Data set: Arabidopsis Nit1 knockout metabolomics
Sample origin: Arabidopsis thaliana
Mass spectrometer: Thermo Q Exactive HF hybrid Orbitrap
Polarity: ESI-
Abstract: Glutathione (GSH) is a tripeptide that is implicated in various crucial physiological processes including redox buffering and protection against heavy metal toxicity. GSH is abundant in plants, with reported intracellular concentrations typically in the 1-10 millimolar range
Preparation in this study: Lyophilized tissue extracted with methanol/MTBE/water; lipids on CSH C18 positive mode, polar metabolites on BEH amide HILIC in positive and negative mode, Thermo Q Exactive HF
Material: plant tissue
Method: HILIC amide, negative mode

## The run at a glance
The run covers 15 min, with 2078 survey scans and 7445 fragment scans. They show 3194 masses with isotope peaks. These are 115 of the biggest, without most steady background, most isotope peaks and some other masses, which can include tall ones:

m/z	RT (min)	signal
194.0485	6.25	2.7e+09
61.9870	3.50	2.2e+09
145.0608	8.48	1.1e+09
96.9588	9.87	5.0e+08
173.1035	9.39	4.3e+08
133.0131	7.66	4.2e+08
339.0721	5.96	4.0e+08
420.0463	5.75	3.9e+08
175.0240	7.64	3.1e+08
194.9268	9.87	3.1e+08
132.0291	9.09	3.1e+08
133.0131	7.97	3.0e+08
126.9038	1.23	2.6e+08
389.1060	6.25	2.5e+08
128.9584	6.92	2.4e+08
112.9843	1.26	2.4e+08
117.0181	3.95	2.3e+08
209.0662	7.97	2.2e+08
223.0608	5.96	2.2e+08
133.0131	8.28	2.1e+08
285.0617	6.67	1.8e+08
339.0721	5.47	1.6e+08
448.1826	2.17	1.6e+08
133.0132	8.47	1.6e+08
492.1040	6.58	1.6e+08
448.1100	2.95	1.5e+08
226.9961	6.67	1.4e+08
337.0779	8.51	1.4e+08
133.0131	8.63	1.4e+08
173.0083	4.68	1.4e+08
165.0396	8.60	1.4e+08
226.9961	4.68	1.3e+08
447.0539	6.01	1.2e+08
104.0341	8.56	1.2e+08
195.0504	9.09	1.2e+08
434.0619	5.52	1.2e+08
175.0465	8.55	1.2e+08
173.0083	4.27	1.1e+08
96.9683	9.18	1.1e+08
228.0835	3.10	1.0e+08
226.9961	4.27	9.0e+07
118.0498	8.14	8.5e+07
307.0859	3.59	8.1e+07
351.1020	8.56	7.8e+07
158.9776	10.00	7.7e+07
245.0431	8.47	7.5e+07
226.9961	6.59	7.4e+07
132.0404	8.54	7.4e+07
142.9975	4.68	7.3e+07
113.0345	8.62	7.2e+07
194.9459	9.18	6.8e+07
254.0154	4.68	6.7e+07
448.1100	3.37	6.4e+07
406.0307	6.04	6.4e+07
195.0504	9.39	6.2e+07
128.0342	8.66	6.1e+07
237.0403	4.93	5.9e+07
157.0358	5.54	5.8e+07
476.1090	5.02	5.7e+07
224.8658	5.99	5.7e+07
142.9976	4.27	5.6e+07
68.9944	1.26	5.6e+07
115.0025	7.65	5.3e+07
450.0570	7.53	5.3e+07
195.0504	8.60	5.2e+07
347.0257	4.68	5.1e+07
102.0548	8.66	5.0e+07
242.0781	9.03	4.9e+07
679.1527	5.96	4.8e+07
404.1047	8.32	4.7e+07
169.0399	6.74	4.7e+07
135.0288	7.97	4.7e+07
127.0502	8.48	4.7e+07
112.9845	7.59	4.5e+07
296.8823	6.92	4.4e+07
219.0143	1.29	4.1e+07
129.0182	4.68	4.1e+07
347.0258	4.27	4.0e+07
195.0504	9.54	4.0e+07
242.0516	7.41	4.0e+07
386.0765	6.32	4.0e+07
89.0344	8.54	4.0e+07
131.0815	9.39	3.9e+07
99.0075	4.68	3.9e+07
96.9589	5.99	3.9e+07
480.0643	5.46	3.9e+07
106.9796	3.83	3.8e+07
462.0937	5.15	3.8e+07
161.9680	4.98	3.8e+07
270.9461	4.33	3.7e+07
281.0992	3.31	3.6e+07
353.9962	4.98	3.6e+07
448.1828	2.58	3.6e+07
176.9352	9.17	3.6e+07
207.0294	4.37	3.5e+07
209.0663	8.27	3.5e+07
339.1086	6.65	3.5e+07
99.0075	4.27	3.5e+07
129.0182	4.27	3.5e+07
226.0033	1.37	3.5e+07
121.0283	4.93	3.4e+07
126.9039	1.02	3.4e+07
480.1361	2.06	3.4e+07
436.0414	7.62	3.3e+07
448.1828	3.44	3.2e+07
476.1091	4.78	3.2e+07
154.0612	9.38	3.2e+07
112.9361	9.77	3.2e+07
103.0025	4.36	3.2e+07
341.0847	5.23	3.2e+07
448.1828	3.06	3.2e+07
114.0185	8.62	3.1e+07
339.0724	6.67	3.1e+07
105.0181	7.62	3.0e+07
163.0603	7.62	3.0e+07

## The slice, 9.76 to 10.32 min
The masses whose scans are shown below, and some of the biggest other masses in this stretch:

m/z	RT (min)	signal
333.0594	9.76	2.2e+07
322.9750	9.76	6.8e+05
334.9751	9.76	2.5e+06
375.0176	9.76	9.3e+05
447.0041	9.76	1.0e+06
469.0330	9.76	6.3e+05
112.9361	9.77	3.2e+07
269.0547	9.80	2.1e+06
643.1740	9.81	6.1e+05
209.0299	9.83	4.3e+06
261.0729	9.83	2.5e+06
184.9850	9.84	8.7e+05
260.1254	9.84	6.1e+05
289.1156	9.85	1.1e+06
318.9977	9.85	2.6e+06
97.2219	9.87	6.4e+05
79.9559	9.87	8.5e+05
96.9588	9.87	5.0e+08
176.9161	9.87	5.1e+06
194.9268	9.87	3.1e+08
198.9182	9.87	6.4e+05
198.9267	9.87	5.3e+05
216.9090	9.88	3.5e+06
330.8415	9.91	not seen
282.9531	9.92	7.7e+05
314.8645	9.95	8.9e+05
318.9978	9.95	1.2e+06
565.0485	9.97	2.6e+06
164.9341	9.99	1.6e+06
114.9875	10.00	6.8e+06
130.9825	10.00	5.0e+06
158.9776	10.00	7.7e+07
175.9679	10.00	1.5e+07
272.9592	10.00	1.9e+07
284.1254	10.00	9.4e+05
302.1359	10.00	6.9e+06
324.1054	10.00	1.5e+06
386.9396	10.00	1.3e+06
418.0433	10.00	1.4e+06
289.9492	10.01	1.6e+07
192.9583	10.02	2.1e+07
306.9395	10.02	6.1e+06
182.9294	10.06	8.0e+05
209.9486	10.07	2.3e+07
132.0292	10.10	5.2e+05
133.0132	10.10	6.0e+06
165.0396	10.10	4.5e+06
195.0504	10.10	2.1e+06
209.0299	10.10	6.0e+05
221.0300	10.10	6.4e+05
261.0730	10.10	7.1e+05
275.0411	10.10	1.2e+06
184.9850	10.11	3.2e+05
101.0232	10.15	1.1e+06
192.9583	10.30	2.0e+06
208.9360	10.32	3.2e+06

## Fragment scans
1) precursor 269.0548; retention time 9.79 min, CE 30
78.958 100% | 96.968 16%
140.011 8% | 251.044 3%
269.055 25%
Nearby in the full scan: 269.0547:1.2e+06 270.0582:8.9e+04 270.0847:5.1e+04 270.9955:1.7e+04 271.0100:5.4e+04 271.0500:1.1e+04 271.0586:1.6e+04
Likely formula C7H15N2O7P ([M-H]-, ion C7H14N2O7P-). Estimated probability 0.99. Class: Carboxylic acids and derivatives.
Candidates for C7H15N2O7P [M-H]-, with the chance of each:
- NC(CCC(=O)NCCOP(=O)(O)O)C(=O)O (in silico): 0.18
- not listed: 0.82
Peak formulas, by exact mass:
- 78.958 O3P-
- 96.968 H2O4P-
- 140.011 C2H7NO4P-
- 269.055 C7H14N2O7P- (precursor)

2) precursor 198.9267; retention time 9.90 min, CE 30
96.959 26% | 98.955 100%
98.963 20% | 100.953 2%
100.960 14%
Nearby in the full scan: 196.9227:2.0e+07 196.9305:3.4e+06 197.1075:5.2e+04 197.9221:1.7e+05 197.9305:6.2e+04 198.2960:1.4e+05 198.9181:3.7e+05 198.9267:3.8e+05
Likely inorganic or metal-containing ion. Estimated probability 0.80.

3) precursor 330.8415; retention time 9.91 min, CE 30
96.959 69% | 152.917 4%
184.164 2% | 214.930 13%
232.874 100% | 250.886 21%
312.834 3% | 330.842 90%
Likely inorganic or metal-containing ion. Estimated probability 0.80.

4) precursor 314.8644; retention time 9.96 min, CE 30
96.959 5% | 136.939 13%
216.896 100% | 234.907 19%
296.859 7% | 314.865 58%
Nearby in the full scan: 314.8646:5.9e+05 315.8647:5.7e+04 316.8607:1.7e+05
Likely inorganic or metal-containing ion. Estimated probability 0.80.

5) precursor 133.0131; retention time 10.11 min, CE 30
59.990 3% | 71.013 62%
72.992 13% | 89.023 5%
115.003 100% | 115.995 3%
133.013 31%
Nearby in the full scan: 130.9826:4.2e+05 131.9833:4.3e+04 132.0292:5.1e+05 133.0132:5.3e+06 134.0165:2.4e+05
Composition C4H5O5-; not identified further. Estimated probability 0.92.
Peak formulas, by exact mass:
- 71.013 C3H3O2-
- 72.992 C2HO3-
- 89.023 C3H5O3-
- 115.003 C4H3O4-
- 133.013 C4H5O5- (precursor)

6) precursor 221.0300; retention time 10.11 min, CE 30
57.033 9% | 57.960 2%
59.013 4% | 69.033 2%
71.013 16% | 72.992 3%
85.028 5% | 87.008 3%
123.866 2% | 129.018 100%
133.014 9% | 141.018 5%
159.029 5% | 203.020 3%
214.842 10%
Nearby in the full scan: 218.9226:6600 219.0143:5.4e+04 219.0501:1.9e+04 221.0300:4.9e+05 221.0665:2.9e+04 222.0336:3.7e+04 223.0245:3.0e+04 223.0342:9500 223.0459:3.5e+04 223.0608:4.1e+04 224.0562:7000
Composition C7H9O8-; not identified further. Estimated probability 1.00.
Peak formulas, by exact mass:
- 57.033 C3H5O-
- 59.013 C2H3O2-
- 71.013 C3H3O2-
- 85.028 C4H5O2-
- 129.018 C5H5O4-
- 133.014 C4H5O5-
- 141.018 C6H5O4-
- 159.029 C6H7O5-

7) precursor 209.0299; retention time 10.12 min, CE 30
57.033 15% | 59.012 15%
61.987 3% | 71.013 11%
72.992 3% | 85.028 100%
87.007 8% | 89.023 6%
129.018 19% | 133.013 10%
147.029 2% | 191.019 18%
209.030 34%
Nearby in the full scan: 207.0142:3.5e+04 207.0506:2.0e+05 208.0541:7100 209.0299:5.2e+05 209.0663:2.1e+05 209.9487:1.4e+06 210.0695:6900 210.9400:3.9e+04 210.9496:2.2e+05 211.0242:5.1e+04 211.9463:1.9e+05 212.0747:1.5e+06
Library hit: Mucic acid; C6H10O8; [M-H]-; O=C(O)C(O)C(O)C(O)C(O)C(=O)O. A positional isomer or stereoisomer could give the same spectrum. (Organic oxygen compounds / Organooxygen compounds).
Peak formulas, by exact mass:
- 57.033 C3H5O-
- 59.012 C2H3O2- acetate or sugar cross-ring ion
- 71.013 C3H3O2-
- 72.992 C2HO3-
- 85.028 C4H5O2-
- 87.007 C3H3O3-
- 89.023 C3H5O3-
- 129.018 C5H5O4-
- 133.013 C4H5O5- (piece *C(O)C(O)C(O)C(=O)O)
- 147.029 C5H7O5-
- 191.019 C6H7O7-
- 209.030 C6H9O8- (precursor)

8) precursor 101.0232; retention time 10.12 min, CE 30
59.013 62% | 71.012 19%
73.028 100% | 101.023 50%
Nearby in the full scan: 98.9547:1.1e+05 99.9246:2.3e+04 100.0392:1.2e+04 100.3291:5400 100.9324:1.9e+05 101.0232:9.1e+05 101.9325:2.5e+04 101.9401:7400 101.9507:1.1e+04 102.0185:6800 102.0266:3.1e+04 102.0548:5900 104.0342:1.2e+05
Composition C4H5O3-; not identified further. Estimated probability 0.91.
Peak formulas, by exact mass:
- 59.013 C2H3O2-
- 71.012 C3H3O2-
- 73.028 C3H5O2-
- 101.023 C4H5O3- (precursor)

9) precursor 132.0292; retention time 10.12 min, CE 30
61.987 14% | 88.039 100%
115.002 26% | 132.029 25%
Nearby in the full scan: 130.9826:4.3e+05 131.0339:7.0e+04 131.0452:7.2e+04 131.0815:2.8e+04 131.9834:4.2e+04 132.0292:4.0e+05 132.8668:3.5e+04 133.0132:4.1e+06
Composition C4H6NO4-; not identified further. Estimated probability 1.00. Class: Carboxylic acids and derivatives.
Peak formulas, by exact mass:
- 88.039 C3H6NO2-
- 115.002 C4H3O4-
- 132.029 C4H6NO4- (precursor)

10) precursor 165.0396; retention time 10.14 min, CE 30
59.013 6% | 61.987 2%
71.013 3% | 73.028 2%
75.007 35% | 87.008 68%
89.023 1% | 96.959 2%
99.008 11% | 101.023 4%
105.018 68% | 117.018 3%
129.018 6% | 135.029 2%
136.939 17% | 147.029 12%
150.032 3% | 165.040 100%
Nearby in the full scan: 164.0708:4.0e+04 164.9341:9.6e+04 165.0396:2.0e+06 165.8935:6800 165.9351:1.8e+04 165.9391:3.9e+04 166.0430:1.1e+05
Tentative composition C5H9O6-. Estimated probability 0.87.
Peak formulas, by exact mass:
- 59.013 C2H3O2-
- 71.013 C3H3O2-
- 75.007 C2H3O3-
- 87.008 C3H3O3-
- 99.008 C4H3O3-
- 101.023 C4H5O3-
- 105.018 C3H5O4-
- 117.018 C4H5O4-
- 129.018 C5H5O4-
- 147.029 C5H7O5-
- 165.040 C5H9O6- (precursor)

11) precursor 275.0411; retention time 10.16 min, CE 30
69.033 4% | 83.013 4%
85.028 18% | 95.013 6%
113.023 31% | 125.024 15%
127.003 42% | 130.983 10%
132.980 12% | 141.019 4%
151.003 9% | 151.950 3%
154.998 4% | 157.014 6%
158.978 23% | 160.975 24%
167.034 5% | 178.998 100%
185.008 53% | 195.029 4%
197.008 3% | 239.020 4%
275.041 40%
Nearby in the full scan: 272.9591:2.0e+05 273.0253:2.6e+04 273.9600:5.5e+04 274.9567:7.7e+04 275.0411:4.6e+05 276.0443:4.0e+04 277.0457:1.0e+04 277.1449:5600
Tentative composition C10H11O9-. Estimated probability 0.66.
Peak formulas, by exact mass:
- 69.033 C4H5O-
- 83.013 C4H3O2-
- 85.028 C4H5O2-
- 95.013 C5H3O2-
- 113.023 C5H5O3-
- 125.024 C6H5O3-
- 127.003 C5H3O4-
- 157.014 C6H5O5-
- 167.034 C8H7O4-
- 185.008 C7H5O6-
- 275.041 C10H11O9- (precursor)

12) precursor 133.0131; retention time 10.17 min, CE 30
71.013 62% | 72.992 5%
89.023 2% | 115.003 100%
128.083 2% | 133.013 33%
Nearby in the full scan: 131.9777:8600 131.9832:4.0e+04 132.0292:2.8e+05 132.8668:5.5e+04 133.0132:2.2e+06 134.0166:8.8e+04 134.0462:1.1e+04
Composition C4H5O5-; not identified further. Estimated probability 0.92.
Peak formulas, by exact mass:
- 71.013 C3H3O2-
- 72.992 C2HO3-
- 115.003 C4H3O4-
- 133.013 C4H5O5- (precursor)

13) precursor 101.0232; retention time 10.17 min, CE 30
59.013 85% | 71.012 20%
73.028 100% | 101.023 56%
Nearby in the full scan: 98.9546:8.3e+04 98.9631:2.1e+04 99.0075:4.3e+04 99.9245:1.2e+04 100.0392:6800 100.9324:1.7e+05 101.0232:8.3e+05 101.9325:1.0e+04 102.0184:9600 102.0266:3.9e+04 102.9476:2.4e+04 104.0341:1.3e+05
Composition C4H5O3-; not identified further. Estimated probability 0.91.
Peak formulas, by exact mass:
- 59.013 C2H3O2-
- 71.012 C3H3O2-
- 73.028 C3H5O2-
- 101.023 C4H5O3- (precursor)

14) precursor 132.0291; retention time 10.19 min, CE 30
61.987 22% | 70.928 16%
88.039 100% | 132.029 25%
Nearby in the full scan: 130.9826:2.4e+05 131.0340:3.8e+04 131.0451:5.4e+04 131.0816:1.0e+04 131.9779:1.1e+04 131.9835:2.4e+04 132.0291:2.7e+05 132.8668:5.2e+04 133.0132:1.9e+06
Composition C4H6NO4-; not identified further. Estimated probability 0.92.
Peak formulas, by exact mass:
- 88.039 C3H6NO2-
- 132.029 C4H6NO4- (precursor)

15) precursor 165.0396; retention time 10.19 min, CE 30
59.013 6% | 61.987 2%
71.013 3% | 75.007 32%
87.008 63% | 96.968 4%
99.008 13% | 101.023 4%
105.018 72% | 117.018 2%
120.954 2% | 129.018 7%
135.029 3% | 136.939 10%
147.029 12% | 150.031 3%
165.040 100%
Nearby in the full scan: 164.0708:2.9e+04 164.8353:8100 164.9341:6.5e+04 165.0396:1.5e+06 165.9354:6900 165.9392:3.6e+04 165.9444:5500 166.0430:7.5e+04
Tentative composition C5H9O6-. Estimated probability 0.87.
Peak formulas, by exact mass:
- 59.013 C2H3O2-
- 75.007 C2H3O3-
- 87.008 C3H3O3-
- 99.008 C4H3O3-
- 101.023 C4H5O3-
- 105.018 C3H5O4-
- 129.018 C5H5O4-
- 135.029 C4H7O5-
- 147.029 C5H7O5-
- 165.040 C5H9O6- (precursor)

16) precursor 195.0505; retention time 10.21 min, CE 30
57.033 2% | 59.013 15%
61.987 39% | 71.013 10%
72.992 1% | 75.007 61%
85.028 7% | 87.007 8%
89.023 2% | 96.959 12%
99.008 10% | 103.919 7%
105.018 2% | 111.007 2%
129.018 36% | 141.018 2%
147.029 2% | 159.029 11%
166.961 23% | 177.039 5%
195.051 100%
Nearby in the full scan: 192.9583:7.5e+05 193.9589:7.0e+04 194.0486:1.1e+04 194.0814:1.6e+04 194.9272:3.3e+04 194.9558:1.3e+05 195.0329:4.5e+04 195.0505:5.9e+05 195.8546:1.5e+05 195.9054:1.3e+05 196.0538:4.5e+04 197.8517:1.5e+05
Composition C6H11O7-; not identified further. Estimated probability 1.00. Class: Organooxygen compounds.
Peak formulas, by exact mass:
- 59.013 C2H3O2-
- 71.013 C3H3O2-
- 75.007 C2H3O3-
- 85.028 C4H5O2-
- 87.007 C3H3O3-
- 99.008 C4H3O3-
- 129.018 C5H5O4-
- 147.029 C5H7O5-
- 159.029 C6H7O5-
- 177.039 C6H9O6-
- 195.051 C6H11O7- (precursor)

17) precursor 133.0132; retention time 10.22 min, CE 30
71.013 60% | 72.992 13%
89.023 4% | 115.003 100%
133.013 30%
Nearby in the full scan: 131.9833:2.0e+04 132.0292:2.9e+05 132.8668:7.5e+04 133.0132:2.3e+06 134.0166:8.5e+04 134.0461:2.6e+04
Composition C4H5O5-; not identified further. Estimated probability 0.92.
Peak formulas, by exact mass:
- 71.013 C3H3O2-
- 72.992 C2HO3-
- 89.023 C3H5O3-
- 115.003 C4H3O4-
- 133.013 C4H5O5- (precursor)

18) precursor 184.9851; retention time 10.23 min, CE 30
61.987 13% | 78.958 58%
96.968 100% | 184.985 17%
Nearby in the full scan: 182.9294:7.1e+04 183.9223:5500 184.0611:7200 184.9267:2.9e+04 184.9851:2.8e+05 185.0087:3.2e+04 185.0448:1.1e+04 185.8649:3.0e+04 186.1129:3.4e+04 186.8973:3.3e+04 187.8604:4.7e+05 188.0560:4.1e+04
Composition C3H6O7P-; not identified further. Estimated probability 1.00.
Peak formulas, by exact mass:
- 78.958 O3P-
- 96.968 H2O4P-
- 184.985 C3H6O7P- (precursor)

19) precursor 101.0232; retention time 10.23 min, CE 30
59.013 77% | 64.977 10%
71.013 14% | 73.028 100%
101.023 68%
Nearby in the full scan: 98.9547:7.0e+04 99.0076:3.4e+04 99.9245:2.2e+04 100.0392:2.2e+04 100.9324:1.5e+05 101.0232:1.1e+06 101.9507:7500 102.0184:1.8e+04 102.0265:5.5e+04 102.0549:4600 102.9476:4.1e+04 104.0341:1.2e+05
Composition C4H5O3-; not identified further. Estimated probability 0.91.
Peak formulas, by exact mass:
- 59.013 C2H3O2-
- 71.013 C3H3O2-
- 73.028 C3H5O2-
- 101.023 C4H5O3- (precursor)

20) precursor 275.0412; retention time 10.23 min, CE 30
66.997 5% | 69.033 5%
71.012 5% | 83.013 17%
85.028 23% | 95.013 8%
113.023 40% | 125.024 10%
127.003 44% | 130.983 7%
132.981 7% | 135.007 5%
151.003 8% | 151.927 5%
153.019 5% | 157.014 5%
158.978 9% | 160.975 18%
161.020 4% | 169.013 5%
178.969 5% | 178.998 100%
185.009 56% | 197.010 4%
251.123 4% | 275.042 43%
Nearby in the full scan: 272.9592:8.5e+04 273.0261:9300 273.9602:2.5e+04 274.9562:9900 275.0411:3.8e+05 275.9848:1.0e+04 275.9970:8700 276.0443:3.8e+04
Tentative composition C10H11O9-. Estimated probability 0.66.
Peak formulas, by exact mass:
- 69.033 C4H5O-
- 71.012 C3H3O2-
- 83.013 C4H3O2-
- 85.028 C4H5O2-
- 95.013 C5H3O2-
- 113.023 C5H5O3-
- 125.024 C6H5O3-
- 127.003 C5H3O4-
- 153.019 C7H5O4-
- 157.014 C6H5O5-
- 169.013 C7H5O5-
- 185.009 C7H5O6-

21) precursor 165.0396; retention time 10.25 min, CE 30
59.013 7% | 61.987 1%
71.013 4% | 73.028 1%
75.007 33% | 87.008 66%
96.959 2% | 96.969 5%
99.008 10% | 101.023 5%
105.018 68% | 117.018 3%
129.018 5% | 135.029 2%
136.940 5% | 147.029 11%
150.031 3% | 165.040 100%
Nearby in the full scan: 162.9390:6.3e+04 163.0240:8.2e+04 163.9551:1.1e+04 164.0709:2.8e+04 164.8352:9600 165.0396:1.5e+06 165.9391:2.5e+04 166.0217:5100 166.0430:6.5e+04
Composition C5H9O6-; not identified further. Estimated probability 1.00. Class: Organooxygen compounds.
Peak formulas, by exact mass:
- 59.013 C2H3O2-
- 71.013 C3H3O2-
- 75.007 C2H3O3-
- 87.008 C3H3O3-
- 99.008 C4H3O3-
- 101.023 C4H5O3-
- 105.018 C3H5O4-
- 117.018 C4H5O4-
- 129.018 C5H5O4-
- 147.029 C5H7O5-
- 165.040 C5H9O6- (precursor)

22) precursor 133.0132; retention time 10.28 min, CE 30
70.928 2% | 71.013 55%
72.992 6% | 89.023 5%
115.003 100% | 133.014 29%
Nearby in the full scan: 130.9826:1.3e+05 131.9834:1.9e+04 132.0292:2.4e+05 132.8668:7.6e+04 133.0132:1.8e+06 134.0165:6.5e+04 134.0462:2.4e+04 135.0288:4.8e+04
Composition C4H5O5-; not identified further. Estimated probability 0.92.
Peak formulas, by exact mass:
- 71.013 C3H3O2-
- 72.992 C2HO3-
- 89.023 C3H5O3-
- 115.003 C4H3O4-
- 133.014 C4H5O5- (precursor)

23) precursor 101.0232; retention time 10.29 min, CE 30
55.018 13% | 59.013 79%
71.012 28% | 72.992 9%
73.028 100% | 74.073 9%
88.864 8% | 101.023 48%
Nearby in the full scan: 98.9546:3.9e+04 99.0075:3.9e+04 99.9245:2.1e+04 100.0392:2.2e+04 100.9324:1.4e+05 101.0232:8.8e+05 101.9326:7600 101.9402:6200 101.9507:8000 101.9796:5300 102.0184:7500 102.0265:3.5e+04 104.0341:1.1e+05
Composition C4H5O3-; not identified further. Estimated probability 0.91.
Peak formulas, by exact mass:
- 55.018 C3H3O-
- 59.013 C2H3O2-
- 71.012 C3H3O2-
- 72.992 C2HO3-
- 73.028 C3H5O2-
- 101.023 C4H5O3- (precursor)

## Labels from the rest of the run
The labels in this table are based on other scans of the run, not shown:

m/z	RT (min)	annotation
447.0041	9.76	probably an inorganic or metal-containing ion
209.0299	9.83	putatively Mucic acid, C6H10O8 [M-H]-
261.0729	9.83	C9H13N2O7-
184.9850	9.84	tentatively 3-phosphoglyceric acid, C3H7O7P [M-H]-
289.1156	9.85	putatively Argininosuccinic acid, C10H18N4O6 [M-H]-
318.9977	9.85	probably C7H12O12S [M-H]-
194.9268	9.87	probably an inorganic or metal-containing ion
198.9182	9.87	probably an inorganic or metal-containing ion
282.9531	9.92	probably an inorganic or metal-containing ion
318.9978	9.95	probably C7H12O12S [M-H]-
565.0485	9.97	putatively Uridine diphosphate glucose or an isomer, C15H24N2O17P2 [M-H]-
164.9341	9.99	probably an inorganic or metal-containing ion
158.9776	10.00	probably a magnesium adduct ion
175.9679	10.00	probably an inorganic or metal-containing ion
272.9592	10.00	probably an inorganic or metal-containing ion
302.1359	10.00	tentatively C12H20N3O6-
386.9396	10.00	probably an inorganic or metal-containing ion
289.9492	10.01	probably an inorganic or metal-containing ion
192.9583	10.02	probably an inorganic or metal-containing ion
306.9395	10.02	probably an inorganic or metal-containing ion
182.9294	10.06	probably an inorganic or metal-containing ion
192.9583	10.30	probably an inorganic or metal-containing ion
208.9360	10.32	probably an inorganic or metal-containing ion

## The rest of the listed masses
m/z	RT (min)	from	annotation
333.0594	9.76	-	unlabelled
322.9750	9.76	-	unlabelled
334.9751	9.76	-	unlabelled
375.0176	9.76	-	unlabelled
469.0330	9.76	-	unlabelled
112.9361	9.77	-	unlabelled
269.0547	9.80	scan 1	probably C7H15N2O7P [M-H]-
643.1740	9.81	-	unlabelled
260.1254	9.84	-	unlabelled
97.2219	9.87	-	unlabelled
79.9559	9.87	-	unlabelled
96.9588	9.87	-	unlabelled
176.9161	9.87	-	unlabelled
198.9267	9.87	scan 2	probably an inorganic or metal-containing ion
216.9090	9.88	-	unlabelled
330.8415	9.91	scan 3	probably an inorganic or metal-containing ion (not in the survey scan, so doubtful)
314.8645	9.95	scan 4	probably an inorganic or metal-containing ion
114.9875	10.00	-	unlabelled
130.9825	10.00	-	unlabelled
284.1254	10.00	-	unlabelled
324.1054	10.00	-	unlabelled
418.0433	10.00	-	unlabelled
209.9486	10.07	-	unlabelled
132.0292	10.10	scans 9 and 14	C4H6NO4-
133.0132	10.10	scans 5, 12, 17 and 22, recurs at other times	C4H5O5- (perhaps background, or a peak's tail)
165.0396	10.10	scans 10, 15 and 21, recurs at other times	tentatively C5H9O6- (perhaps background, or a peak's tail)
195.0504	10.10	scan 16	C6H11O7-
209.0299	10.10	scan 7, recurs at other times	putatively Mucic acid, C6H10O8 [M-H]- (perhaps background, or a peak's tail)
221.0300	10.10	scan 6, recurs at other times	C7H9O8- (perhaps background, or a peak's tail)
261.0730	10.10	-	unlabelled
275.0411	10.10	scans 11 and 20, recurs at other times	tentatively C10H11O9- (perhaps background, or a peak's tail)
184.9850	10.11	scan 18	C3H6O7P-
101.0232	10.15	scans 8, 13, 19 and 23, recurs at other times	C4H5O3- (perhaps background, or a peak's tail)